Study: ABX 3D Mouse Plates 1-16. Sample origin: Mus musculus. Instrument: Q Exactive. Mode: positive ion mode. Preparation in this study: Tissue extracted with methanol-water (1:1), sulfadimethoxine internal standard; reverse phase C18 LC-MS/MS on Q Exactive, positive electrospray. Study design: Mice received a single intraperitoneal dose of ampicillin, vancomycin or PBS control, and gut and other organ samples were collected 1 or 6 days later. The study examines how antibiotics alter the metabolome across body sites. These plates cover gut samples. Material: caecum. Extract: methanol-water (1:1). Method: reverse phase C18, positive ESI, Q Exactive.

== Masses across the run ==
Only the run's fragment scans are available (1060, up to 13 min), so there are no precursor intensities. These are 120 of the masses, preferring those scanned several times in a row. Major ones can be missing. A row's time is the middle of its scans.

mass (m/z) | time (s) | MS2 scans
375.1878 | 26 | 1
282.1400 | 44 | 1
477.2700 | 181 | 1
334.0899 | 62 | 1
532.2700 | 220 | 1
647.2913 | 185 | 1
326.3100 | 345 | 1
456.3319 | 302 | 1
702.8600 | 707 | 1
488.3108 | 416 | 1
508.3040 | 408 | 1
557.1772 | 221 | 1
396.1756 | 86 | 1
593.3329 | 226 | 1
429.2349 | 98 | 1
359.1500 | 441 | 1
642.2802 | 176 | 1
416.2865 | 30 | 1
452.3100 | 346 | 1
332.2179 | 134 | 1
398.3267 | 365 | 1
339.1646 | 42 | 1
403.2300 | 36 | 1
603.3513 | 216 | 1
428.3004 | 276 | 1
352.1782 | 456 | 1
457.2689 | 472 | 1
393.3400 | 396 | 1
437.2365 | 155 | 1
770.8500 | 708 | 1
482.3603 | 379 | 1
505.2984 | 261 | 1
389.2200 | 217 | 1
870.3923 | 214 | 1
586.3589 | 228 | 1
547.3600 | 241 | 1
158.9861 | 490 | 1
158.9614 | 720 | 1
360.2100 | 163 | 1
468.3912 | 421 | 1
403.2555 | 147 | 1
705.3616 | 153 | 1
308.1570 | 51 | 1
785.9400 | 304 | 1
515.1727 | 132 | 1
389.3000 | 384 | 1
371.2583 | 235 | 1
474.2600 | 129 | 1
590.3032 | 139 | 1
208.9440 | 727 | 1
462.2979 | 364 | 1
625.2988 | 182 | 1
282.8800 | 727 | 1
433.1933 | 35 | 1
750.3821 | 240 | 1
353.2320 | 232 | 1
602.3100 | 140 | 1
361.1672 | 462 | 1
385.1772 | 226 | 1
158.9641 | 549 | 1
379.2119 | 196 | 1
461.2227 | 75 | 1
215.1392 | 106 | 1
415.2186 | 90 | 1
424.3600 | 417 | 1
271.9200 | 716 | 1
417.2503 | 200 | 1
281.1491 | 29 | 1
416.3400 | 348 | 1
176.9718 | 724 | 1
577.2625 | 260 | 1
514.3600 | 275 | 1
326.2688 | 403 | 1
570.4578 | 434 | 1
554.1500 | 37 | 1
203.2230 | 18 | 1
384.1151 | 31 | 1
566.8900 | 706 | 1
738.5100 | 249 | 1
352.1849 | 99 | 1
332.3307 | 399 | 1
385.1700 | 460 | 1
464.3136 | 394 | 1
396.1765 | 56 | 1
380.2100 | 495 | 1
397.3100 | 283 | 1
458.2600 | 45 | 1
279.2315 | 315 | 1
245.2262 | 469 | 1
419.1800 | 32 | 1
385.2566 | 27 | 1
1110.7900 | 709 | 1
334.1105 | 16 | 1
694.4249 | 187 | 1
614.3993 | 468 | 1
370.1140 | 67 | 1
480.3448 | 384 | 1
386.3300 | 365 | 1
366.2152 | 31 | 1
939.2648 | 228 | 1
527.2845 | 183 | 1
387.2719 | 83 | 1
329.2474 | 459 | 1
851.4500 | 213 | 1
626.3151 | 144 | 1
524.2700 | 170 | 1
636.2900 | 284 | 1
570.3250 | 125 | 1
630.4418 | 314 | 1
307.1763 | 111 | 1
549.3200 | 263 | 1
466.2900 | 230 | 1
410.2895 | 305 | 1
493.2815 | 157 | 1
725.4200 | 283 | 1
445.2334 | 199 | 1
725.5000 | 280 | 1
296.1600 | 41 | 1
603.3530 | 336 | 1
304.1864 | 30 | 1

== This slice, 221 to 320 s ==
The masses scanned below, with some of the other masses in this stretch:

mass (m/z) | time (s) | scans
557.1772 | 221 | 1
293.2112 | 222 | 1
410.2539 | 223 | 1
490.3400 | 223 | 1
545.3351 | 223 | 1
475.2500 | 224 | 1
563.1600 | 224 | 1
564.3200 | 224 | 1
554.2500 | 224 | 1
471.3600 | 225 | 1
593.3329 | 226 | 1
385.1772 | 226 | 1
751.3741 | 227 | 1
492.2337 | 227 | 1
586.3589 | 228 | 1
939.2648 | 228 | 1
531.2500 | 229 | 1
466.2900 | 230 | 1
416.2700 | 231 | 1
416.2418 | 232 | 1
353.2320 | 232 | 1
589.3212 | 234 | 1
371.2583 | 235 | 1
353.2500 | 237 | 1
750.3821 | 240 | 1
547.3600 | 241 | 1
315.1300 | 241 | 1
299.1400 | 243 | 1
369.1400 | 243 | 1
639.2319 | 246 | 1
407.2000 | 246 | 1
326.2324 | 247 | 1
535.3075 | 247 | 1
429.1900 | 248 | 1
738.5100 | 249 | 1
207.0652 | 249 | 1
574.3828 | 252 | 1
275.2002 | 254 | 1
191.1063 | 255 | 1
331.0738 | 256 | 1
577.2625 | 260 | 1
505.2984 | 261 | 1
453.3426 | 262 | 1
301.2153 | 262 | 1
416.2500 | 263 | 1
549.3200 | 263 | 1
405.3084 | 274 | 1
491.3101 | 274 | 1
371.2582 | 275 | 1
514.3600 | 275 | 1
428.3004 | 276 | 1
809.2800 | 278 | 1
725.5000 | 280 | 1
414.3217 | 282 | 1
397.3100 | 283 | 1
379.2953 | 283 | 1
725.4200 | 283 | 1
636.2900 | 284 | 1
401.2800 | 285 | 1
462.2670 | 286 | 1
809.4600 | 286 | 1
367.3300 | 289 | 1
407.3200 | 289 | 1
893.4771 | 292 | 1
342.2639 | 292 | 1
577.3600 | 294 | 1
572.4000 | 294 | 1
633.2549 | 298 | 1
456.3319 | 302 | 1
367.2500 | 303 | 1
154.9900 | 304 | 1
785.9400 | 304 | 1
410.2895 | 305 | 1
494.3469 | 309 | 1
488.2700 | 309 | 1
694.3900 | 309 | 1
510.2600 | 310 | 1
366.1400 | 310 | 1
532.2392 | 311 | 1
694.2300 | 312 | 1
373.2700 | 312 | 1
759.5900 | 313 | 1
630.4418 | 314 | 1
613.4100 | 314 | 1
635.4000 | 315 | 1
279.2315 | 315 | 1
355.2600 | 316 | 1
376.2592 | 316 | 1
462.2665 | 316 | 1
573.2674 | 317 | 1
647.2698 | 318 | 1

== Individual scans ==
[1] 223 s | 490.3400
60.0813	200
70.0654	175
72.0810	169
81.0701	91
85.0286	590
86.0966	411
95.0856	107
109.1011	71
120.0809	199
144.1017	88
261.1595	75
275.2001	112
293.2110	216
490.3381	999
By mass alone: 120.0809 C8H10N+, 109.1011 C8H13+, 95.0856 C7H11+, 86.0966 C5H12N+, 85.0286 C4H5O2+, 81.0701 C6H9+, 72.0810 C4H10N+, 70.0654 C4H8N+, 60.0813 C3H10N+.

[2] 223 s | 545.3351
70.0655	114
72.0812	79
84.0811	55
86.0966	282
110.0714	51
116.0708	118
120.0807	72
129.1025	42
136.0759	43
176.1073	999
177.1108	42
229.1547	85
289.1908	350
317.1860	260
Tentative composition C29H45N4O6+. A better scan would help confirm this.
Fragment ions: 317.1860 = C18H25N2O3+; 289.1908 = C17H25N2O2+; 229.1547 = C11H21N2O3+; 176.1073 = C11H14NO+; 136.0759 = C8H10NO+; 129.1025 = C6H13N2O+; 120.0807 = C8H10N+; 116.0708 = C5H10NO2+; 110.0714 = C5H8N3+; 86.0966 = C5H12N+; 84.0811 = C5H10N+; 72.0812 = C4H10N+; 70.0655 = C4H8N+

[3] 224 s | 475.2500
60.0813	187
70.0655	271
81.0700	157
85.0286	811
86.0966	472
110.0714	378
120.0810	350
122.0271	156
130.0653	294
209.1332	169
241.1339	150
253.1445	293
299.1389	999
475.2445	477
By mass alone: 130.0653 C9H8N+, 120.0810 C8H10N+, 110.0714 C5H8N3+, 86.0966 C5H12N+, 85.0286 C4H5O2+, 81.0700 C6H9+, 70.0655 C4H8N+, 60.0813 C3H10N+.

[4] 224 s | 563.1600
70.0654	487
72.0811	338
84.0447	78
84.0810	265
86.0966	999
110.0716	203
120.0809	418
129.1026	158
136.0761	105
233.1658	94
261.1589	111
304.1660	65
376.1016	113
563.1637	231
By mass alone: 136.0761 C8H10NO+, 129.1026 C6H13N2O+, 120.0809 C8H10N+, 110.0716 C5H8N3+, 86.0966 C5H12N+, 84.0810 C5H10N+, 84.0447 C4H6NO+, 72.0811 C4H10N+, 70.0654 C4H8N+.

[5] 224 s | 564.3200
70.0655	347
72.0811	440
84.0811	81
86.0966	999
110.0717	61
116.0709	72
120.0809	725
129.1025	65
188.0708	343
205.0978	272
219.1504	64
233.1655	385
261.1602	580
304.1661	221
By mass alone: 129.1025 C6H13N2O+, 120.0809 C8H10N+, 116.0709 C5H10NO2+, 86.0966 C5H12N+, 84.0811 C5H10N+, 72.0811 C4H10N+, 70.0655 C4H8N+.

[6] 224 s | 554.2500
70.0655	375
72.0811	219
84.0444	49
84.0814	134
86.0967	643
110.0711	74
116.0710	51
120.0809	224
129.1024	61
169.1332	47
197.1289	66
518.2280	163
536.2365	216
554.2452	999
Ranked ion formulas (unconfirmed): C28H31F3N7O2+, score 0.61; C29H36N3O8+, score 0.39. Top candidate: [M+H]+ of C28H30F3N7O2. If C28H31F3N7O2+: fragments: 536.2365 C28H29F3N7O+, 518.2280 C28H27F3N7+, 197.1289 C10H17N2O2+, 169.1332 C9H17N2O+, 129.1024 C6H13N2O+, 120.0809 C8H10N+, 116.0710 C5H10NO2+, 110.0711 C5H8N3+, 86.0967 C5H12N+, 84.0814 C5H10N+, 84.0444 C4H6NO+, 72.0811 C4H10N+, 70.0655 C4H8N+. Precursor loses 2 H2O to 518.2280.

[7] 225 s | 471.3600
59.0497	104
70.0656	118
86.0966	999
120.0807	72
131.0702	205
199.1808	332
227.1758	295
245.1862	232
Ranked ion formulas (unconfirmed): C26H51N2O3S+, score 0.13. By mass alone: 131.0702 C6H11O3+, 120.0807 C8H10N+, 86.0966 C5H12N+, 70.0656 C4H8N+, 59.0497 C3H7O+.

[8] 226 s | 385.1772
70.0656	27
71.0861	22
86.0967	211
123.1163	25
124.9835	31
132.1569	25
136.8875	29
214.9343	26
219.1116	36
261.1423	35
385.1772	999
By mass alone: 123.1163 C9H15+, 86.0967 C5H12N+, 71.0861 C5H11+, 70.0656 C4H8N+.

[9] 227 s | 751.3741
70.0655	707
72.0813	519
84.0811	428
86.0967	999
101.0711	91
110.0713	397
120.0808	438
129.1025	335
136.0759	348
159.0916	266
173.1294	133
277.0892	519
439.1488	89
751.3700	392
By mass alone: 159.0916 C10H11N2+, 136.0759 C8H10NO+, 129.1025 C6H13N2O+, 120.0808 C8H10N+, 110.0713 C5H8N3+, 101.0711 C4H9N2O+, 86.0967 C5H12N+, 84.0811 C5H10N+, 72.0813 C4H10N+, 70.0655 C4H8N+.

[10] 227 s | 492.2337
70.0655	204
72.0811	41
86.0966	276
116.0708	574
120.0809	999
Ion formula C24H34N3O8+; adduct and structure open.
Fragment ions: 120.0809 = C8H10N+; 116.0708 = C5H10NO2+; 86.0966 = C5H12N+; 72.0811 = C4H10N+; 70.0655 = C4H8N+

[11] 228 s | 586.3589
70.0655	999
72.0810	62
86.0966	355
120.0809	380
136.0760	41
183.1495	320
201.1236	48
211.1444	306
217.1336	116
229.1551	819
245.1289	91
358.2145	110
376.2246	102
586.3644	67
Ion C31H48N5O6+, likely [M+H]+ of C31H47N5O6; structure open. Class: Polypeptides.
Fragment ions: 586.3644 = precursor; 358.2145 = C22H30O4+•; 245.1289 = C14H17N2O2+; 229.1551 = C11H21N2O3+; 217.1336 = C13H17N2O+; 211.1444 = C11H19N2O2+; 201.1236 = C9H17N2O3+; 183.1495 = C10H19N2O+; 136.0760 = C8H10NO+; 120.0809 = C8H10N+; 86.0966 = C5H12N+; 72.0810 = C4H10N+; 70.0655 = C4H8N+

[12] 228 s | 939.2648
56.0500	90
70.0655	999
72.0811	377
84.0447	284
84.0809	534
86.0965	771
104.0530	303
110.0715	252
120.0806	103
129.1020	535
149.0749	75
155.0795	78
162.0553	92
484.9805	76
By mass alone: 120.0806 C8H10N+, 110.0715 C5H8N3+, 86.0965 C5H12N+, 84.0809 C5H10N+, 84.0447 C4H6NO+, 72.0811 C4H10N+, 70.0655 C4H8N+, 56.0500 C3H6N+.

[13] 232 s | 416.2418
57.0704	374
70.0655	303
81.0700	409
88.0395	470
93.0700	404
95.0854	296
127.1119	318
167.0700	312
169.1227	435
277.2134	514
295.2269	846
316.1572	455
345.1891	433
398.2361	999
By mass alone: 169.1227 C10H17O2+, 127.1119 C8H15O+, 95.0854 C7H11+, 93.0700 C7H9+, 88.0395 C3H6NO2+, 81.0700 C6H9+, 70.0655 C4H8N+, 57.0704 C4H9+.

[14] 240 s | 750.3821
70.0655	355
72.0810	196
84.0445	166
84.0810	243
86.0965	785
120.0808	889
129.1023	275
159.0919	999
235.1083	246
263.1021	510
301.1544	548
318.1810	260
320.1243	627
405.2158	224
Ion C38H52N7O9+, likely [M+H]+ of C38H51N7O9; structure open. Class: Polypeptides.
Fragment ions: 320.1243 = C15H18N3O5+; 318.1810 = C17H24N3O3+; 301.1544 = C17H21N2O3+; 263.1021 = C13H15N2O4+; 235.1083 = C12H15N2O3+; 159.0919 = C10H11N2+; 129.1023 = C6H13N2O+; 120.0808 = C8H10N+; 86.0965 = C5H12N+; 84.0810 = C5H10N+; 84.0445 = C4H6NO+; 72.0810 = C4H10N+; 70.0655 = C4H8N+

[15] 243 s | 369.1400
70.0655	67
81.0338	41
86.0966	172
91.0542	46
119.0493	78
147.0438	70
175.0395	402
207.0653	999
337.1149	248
Ranked ion formulas (unconfirmed): C15H21N4O7+, score 0.51. Top candidate: [M+H]+ of C15H20N4O7. If C15H21N4O7+: assigned product ions: 337.1149 C14H17N4O6+, 207.0653 C11H11O4+, 175.0395 C10H7O3+, 147.0438 C9H7O2+, 119.0493 C8H7O+, 91.0542 C7H7+, 86.0966 C5H12N+, 81.0338 C5H5O+, 70.0655 C4H8N+. Precursor loses CH4O to 337.1149.

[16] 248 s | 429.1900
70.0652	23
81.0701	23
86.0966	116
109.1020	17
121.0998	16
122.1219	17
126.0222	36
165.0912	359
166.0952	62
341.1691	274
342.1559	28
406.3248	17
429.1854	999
By mass alone: 86.0966 C5H12N+, 81.0701 C6H9+, 70.0652 C4H8N+.

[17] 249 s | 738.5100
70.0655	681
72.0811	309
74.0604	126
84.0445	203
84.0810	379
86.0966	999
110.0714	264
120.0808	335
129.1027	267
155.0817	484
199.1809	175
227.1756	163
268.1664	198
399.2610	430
By mass alone: 155.0817 C7H11N2O2+, 129.1027 C6H13N2O+, 120.0808 C8H10N+, 110.0714 C5H8N3+, 86.0966 C5H12N+, 84.0810 C5H10N+, 84.0445 C4H6NO+, 74.0604 C3H8NO+, 72.0811 C4H10N+, 70.0655 C4H8N+.

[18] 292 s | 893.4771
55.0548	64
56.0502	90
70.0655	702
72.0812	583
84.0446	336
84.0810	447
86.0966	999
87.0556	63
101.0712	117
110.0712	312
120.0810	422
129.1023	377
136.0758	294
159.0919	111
By mass alone: 159.0919 C10H11N2+, 136.0758 C8H10NO+, 129.1023 C6H13N2O+, 120.0810 C8H10N+, 110.0712 C5H8N3+, 101.0712 C4H9N2O+, 87.0556 C3H7N2O+, 86.0966 C5H12N+, 84.0810 C5H10N+, 84.0446 C4H6NO+, 72.0812 C4H10N+, 70.0655 C4H8N+, 56.0502 C3H6N+, 55.0548 C4H7+.

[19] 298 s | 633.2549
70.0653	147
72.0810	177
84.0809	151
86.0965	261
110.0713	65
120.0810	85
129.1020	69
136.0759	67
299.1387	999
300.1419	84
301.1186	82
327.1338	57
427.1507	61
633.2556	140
Tentative composition C33H37N4O9+. This spectrum alone may not be enough to confirm it.
Fragment ions: 633.2556 = precursor; 427.1507 = C22H23N2O7+; 327.1338 = C18H19N2O4+; 301.1186 = C16H17N2O4+; 299.1387 = C17H19N2O3+; 136.0759 = C8H10NO+; 129.1020 = C6H13N2O+; 120.0810 = C8H10N+; 110.0713 = C5H8N3+; 86.0965 = C5H12N+; 84.0809 = C5H10N+; 72.0810 = C4H10N+; 70.0653 = C4H8N+

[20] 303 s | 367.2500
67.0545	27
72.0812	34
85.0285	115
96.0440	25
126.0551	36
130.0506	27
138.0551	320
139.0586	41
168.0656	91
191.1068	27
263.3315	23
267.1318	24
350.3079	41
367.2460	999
By mass alone: 138.0551 C7H8NO2+, 130.0506 C5H8NO3+, 126.0551 C6H8NO2+, 85.0285 C4H5O2+, 72.0812 C4H10N+, 67.0545 C5H7+.

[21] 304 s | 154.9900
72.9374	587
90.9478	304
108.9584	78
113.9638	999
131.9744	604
Likely inorganic or metal-containing ion.

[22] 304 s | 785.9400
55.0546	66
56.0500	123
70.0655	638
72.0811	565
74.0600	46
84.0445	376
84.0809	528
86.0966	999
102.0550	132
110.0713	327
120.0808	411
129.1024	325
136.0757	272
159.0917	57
By mass alone: 159.0917 C10H11N2+, 136.0757 C8H10NO+, 129.1024 C6H13N2O+, 120.0808 C8H10N+, 110.0713 C5H8N3+, 102.0550 C4H8NO2+, 86.0966 C5H12N+, 84.0809 C5H10N+, 84.0445 C4H6NO+, 72.0811 C4H10N+, 70.0655 C4H8N+, 56.0500 C3H6N+, 55.0546 C4H7+.

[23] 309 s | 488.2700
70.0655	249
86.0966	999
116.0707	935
Ranked ion formulas (unconfirmed): C20H42NO12+, score 0.81. By mass alone: 116.0707 C5H10NO2+, 86.0966 C5H12N+, 70.0655 C4H8N+.

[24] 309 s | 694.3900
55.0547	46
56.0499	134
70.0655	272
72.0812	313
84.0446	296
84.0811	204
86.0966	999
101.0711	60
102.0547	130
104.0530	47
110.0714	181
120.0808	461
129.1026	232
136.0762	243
By mass alone: 136.0762 C8H10NO+, 129.1026 C6H13N2O+, 120.0808 C8H10N+, 110.0714 C5H8N3+, 102.0547 C4H8NO2+, 101.0711 C4H9N2O+, 86.0966 C5H12N+, 84.0811 C5H10N+, 84.0446 C4H6NO+, 72.0812 C4H10N+, 70.0655 C4H8N+, 56.0499 C3H6N+.

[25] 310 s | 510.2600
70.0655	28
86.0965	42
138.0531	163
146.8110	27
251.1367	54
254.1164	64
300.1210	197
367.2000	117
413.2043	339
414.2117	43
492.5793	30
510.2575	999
Ion C26H37N3NaO6+, likely [M+Na]+ of C26H37N3O6; structure open.
Fragment ions: 510.2575 = precursor; 414.2117 = C21H31N2NaO5+•; 413.2043 = C21H30N2NaO5+ (C5H7NO lost); 367.2000 = C20H28N2NaO3+; 300.1210 = C15H19NNaO4+; 254.1164 = C14H17NNaO2+; 251.1367 = C11H20N2NaO3+; 138.0531 = C5H9NNaO2+; 86.0965 = C5H12N+; 70.0655 = C4H8N+

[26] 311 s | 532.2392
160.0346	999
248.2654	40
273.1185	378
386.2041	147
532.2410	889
Ranked ion formulas (unconfirmed): C25H42NO7S2+, score 0.19.

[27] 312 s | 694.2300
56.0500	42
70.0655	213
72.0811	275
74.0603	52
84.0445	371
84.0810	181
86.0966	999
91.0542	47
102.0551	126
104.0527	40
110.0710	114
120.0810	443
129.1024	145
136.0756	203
Ranked ion formulas (unconfirmed): C27H40N3O18+, score 0.33. By mass alone: 136.0756 C8H10NO+, 129.1024 C6H13N2O+, 120.0810 C8H10N+, 110.0710 C5H8N3+, 102.0551 C4H8NO2+, 86.0966 C5H12N+, 84.0810 C5H10N+, 84.0445 C4H6NO+, 74.0603 C3H8NO+, 72.0811 C4H10N+, 70.0655 C4H8N+.

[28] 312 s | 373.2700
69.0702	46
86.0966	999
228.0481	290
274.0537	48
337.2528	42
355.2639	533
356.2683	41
Tentative composition C19H37N2O5+.
Fragment ions: 86.0966 = C5H12N+; 69.0702 = C5H9+

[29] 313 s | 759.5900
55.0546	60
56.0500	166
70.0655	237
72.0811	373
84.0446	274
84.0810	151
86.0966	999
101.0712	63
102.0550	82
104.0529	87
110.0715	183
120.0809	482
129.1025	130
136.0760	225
By mass alone: 136.0760 C8H10NO+, 129.1025 C6H13N2O+, 120.0809 C8H10N+, 110.0715 C5H8N3+, 102.0550 C4H8NO2+, 101.0712 C4H9N2O+, 86.0966 C5H12N+, 84.0810 C5H10N+, 84.0446 C4H6NO+, 72.0811 C4H10N+, 70.0655 C4H8N+, 56.0500 C3H6N+, 55.0546 C4H7+.

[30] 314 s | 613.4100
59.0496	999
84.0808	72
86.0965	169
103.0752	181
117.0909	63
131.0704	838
By mass alone: 131.0704 C6H11O3+, 117.0909 C6H13O2+, 103.0752 C5H11O2+, 86.0965 C5H12N+, 84.0808 C5H10N+, 59.0496 C3H7O+.

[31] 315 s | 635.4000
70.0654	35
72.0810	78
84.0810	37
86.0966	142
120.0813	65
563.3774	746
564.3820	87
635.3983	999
By mass alone: 120.0813 C8H10N+, 86.0966 C5H12N+, 72.0810 C4H10N+.

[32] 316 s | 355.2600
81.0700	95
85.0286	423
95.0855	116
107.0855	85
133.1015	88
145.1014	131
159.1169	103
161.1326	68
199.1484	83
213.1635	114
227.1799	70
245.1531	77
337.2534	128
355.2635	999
By mass alone: 161.1326 C12H17+, 159.1169 C12H15+, 145.1014 C11H13+, 133.1015 C10H13+, 107.0855 C8H11+, 95.0855 C7H11+, 85.0286 C4H5O2+, 81.0700 C6H9+.

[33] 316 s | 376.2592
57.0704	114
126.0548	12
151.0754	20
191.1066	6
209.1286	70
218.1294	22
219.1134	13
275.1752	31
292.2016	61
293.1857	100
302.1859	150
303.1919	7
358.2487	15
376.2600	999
Likely CC(C)(C)C(=O)Nc1cc(NC(=O)C(C)(C)C)cc(NC(=O)C(C)(C)C)c1 (C21H33N3O3, [M+H]+). Class: Benzene and substituted derivatives.
Fragment ions: 376.2600 = precursor; 358.2487 = C21H32N3O2+ (H2O lost); 302.1859 = C17H24N3O2+ (C4H10O lost); 293.1857 = C16H25N2O3+ (C5H9N lost); 292.2016 = C16H26N3O2+ (*Nc1cc(NC(=O)C(C)(C)C)cc(NC(=O)C(C)(C)C)c1); 275.1752 = C16H23N2O2+ (*c1cc(NC(=O)C(C)(C)C)cc(NC(=O)C(C)(C)C)c1); 219.1134 = C12H15N2O2+; 218.1294 = C12H16N3O+; 209.1286 = C11H17N2O2+; 191.1066 = C12H15O2+; 151.0754 = C9H11O2+; 126.0548 = C6H8NO2+; 57.0704 = C4H9+ (*C(C)(C)C)
Ranked candidates for C21H33N3O3 [M+H]+: CC(C)(C)C(=O)Nc1cc(NC(=O)C(C)(C)C)cc(NC(=O)C(C)(C)C)c1: 76%; something else: 24%

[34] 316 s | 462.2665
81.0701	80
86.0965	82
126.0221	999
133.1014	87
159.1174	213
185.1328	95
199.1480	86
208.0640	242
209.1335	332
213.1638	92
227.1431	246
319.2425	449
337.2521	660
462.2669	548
Tentative composition C26H40NO4S+.
Fragment ions: 462.2669 = precursor; 337.2521 = C24H33O+; 319.2425 = C24H31+; 227.1431 = C16H19O+; 213.1638 = C16H21+; 209.1335 = C16H17+; 208.0640 = C7H14NO4S+; 199.1480 = C15H19+; 185.1328 = C14H17+; 159.1174 = C12H15+; 133.1014 = C10H13+; 126.0221 = C2H8NO3S+; 86.0965 = C5H12N+; 81.0701 = C6H9+

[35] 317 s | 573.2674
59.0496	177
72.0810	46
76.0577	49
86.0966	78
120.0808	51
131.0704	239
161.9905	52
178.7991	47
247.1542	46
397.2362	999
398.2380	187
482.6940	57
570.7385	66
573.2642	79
Tentative composition C29H42NaO10+.
Fragment ions: 573.2642 = precursor; 397.2362 = C23H34NaO4+; 247.1542 = C12H23O5+; 131.0704 = C6H11O3+; 59.0496 = C3H7O+

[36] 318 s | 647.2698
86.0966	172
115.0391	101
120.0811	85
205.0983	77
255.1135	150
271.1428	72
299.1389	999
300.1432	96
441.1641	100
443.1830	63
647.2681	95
By mass alone: 120.0811 C8H10N+, 115.0391 C5H7O3+, 86.0966 C5H12N+.

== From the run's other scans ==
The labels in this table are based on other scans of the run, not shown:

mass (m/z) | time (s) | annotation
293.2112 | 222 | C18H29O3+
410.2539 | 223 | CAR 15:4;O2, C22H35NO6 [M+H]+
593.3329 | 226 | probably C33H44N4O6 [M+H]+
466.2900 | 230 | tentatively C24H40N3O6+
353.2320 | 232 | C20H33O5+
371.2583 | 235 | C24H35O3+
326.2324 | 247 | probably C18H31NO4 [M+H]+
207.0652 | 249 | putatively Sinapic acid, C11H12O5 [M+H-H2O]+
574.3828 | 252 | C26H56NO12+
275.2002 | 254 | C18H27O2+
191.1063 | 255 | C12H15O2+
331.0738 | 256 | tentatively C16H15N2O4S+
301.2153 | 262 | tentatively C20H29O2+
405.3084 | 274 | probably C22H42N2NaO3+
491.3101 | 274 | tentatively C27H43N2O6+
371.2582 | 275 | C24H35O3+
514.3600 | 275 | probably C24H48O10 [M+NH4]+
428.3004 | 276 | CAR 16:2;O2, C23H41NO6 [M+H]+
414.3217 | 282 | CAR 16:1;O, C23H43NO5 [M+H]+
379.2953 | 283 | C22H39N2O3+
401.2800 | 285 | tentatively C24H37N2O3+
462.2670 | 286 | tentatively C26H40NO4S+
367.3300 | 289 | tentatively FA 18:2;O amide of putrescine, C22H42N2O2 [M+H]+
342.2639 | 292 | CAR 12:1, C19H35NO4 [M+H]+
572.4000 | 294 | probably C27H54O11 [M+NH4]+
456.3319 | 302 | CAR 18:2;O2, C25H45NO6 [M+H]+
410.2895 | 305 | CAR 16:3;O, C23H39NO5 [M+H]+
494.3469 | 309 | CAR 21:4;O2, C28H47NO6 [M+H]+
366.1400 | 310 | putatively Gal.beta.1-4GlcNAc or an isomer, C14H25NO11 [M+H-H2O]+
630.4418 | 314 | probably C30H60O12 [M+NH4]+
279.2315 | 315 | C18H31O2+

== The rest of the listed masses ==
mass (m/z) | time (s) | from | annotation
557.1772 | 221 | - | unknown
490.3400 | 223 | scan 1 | unknown
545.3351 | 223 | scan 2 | tentatively C29H45N4O6+
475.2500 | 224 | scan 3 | unknown
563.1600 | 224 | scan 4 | unknown
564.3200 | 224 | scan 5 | unknown
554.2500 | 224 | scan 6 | unknown
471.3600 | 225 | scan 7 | unknown
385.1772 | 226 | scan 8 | unknown
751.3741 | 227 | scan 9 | unknown
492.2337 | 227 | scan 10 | C24H34N3O8+
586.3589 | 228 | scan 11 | probably C31H47N5O6 [M+H]+
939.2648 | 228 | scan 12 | unknown
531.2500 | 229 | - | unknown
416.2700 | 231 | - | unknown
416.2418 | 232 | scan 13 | unknown
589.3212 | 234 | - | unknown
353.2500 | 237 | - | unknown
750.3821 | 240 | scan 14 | probably C38H51N7O9 [M+H]+
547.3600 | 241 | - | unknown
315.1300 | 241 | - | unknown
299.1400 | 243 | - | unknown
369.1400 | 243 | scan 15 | unknown
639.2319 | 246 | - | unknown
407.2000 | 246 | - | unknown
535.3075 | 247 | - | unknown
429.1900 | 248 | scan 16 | unknown
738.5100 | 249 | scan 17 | unknown
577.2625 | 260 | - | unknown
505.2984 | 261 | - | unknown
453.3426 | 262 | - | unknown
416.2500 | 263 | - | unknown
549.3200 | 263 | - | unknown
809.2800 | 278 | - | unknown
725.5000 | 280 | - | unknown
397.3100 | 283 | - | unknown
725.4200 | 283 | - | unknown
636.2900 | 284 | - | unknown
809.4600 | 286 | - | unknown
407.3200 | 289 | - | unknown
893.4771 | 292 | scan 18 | unknown
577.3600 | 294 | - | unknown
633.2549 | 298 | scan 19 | tentatively C33H37N4O9+
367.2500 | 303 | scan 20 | unknown
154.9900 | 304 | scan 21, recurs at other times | probably an inorganic or metal-containing ion (perhaps background, or a peak's tail)
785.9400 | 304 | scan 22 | unknown
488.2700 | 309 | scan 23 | unknown
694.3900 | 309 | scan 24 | unknown
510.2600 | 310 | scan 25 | probably C26H37N3O6 [M+Na]+
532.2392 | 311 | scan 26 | unknown
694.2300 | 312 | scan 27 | unknown
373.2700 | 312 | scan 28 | tentatively C19H37N2O5+
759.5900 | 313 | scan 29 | unknown
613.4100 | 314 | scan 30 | unknown
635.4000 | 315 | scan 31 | unknown
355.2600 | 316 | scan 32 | unknown
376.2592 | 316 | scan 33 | likely CC(C)(C)C(=O)Nc1cc(NC(=O)C(C)(C)C)cc(NC(=O)C(C)(C)C)c1, C21H33N3O3 [M+H]+, usually a lab contaminant
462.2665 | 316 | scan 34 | tentatively C26H40NO4S+
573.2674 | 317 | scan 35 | tentatively C29H42NaO10+
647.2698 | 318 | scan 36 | unknown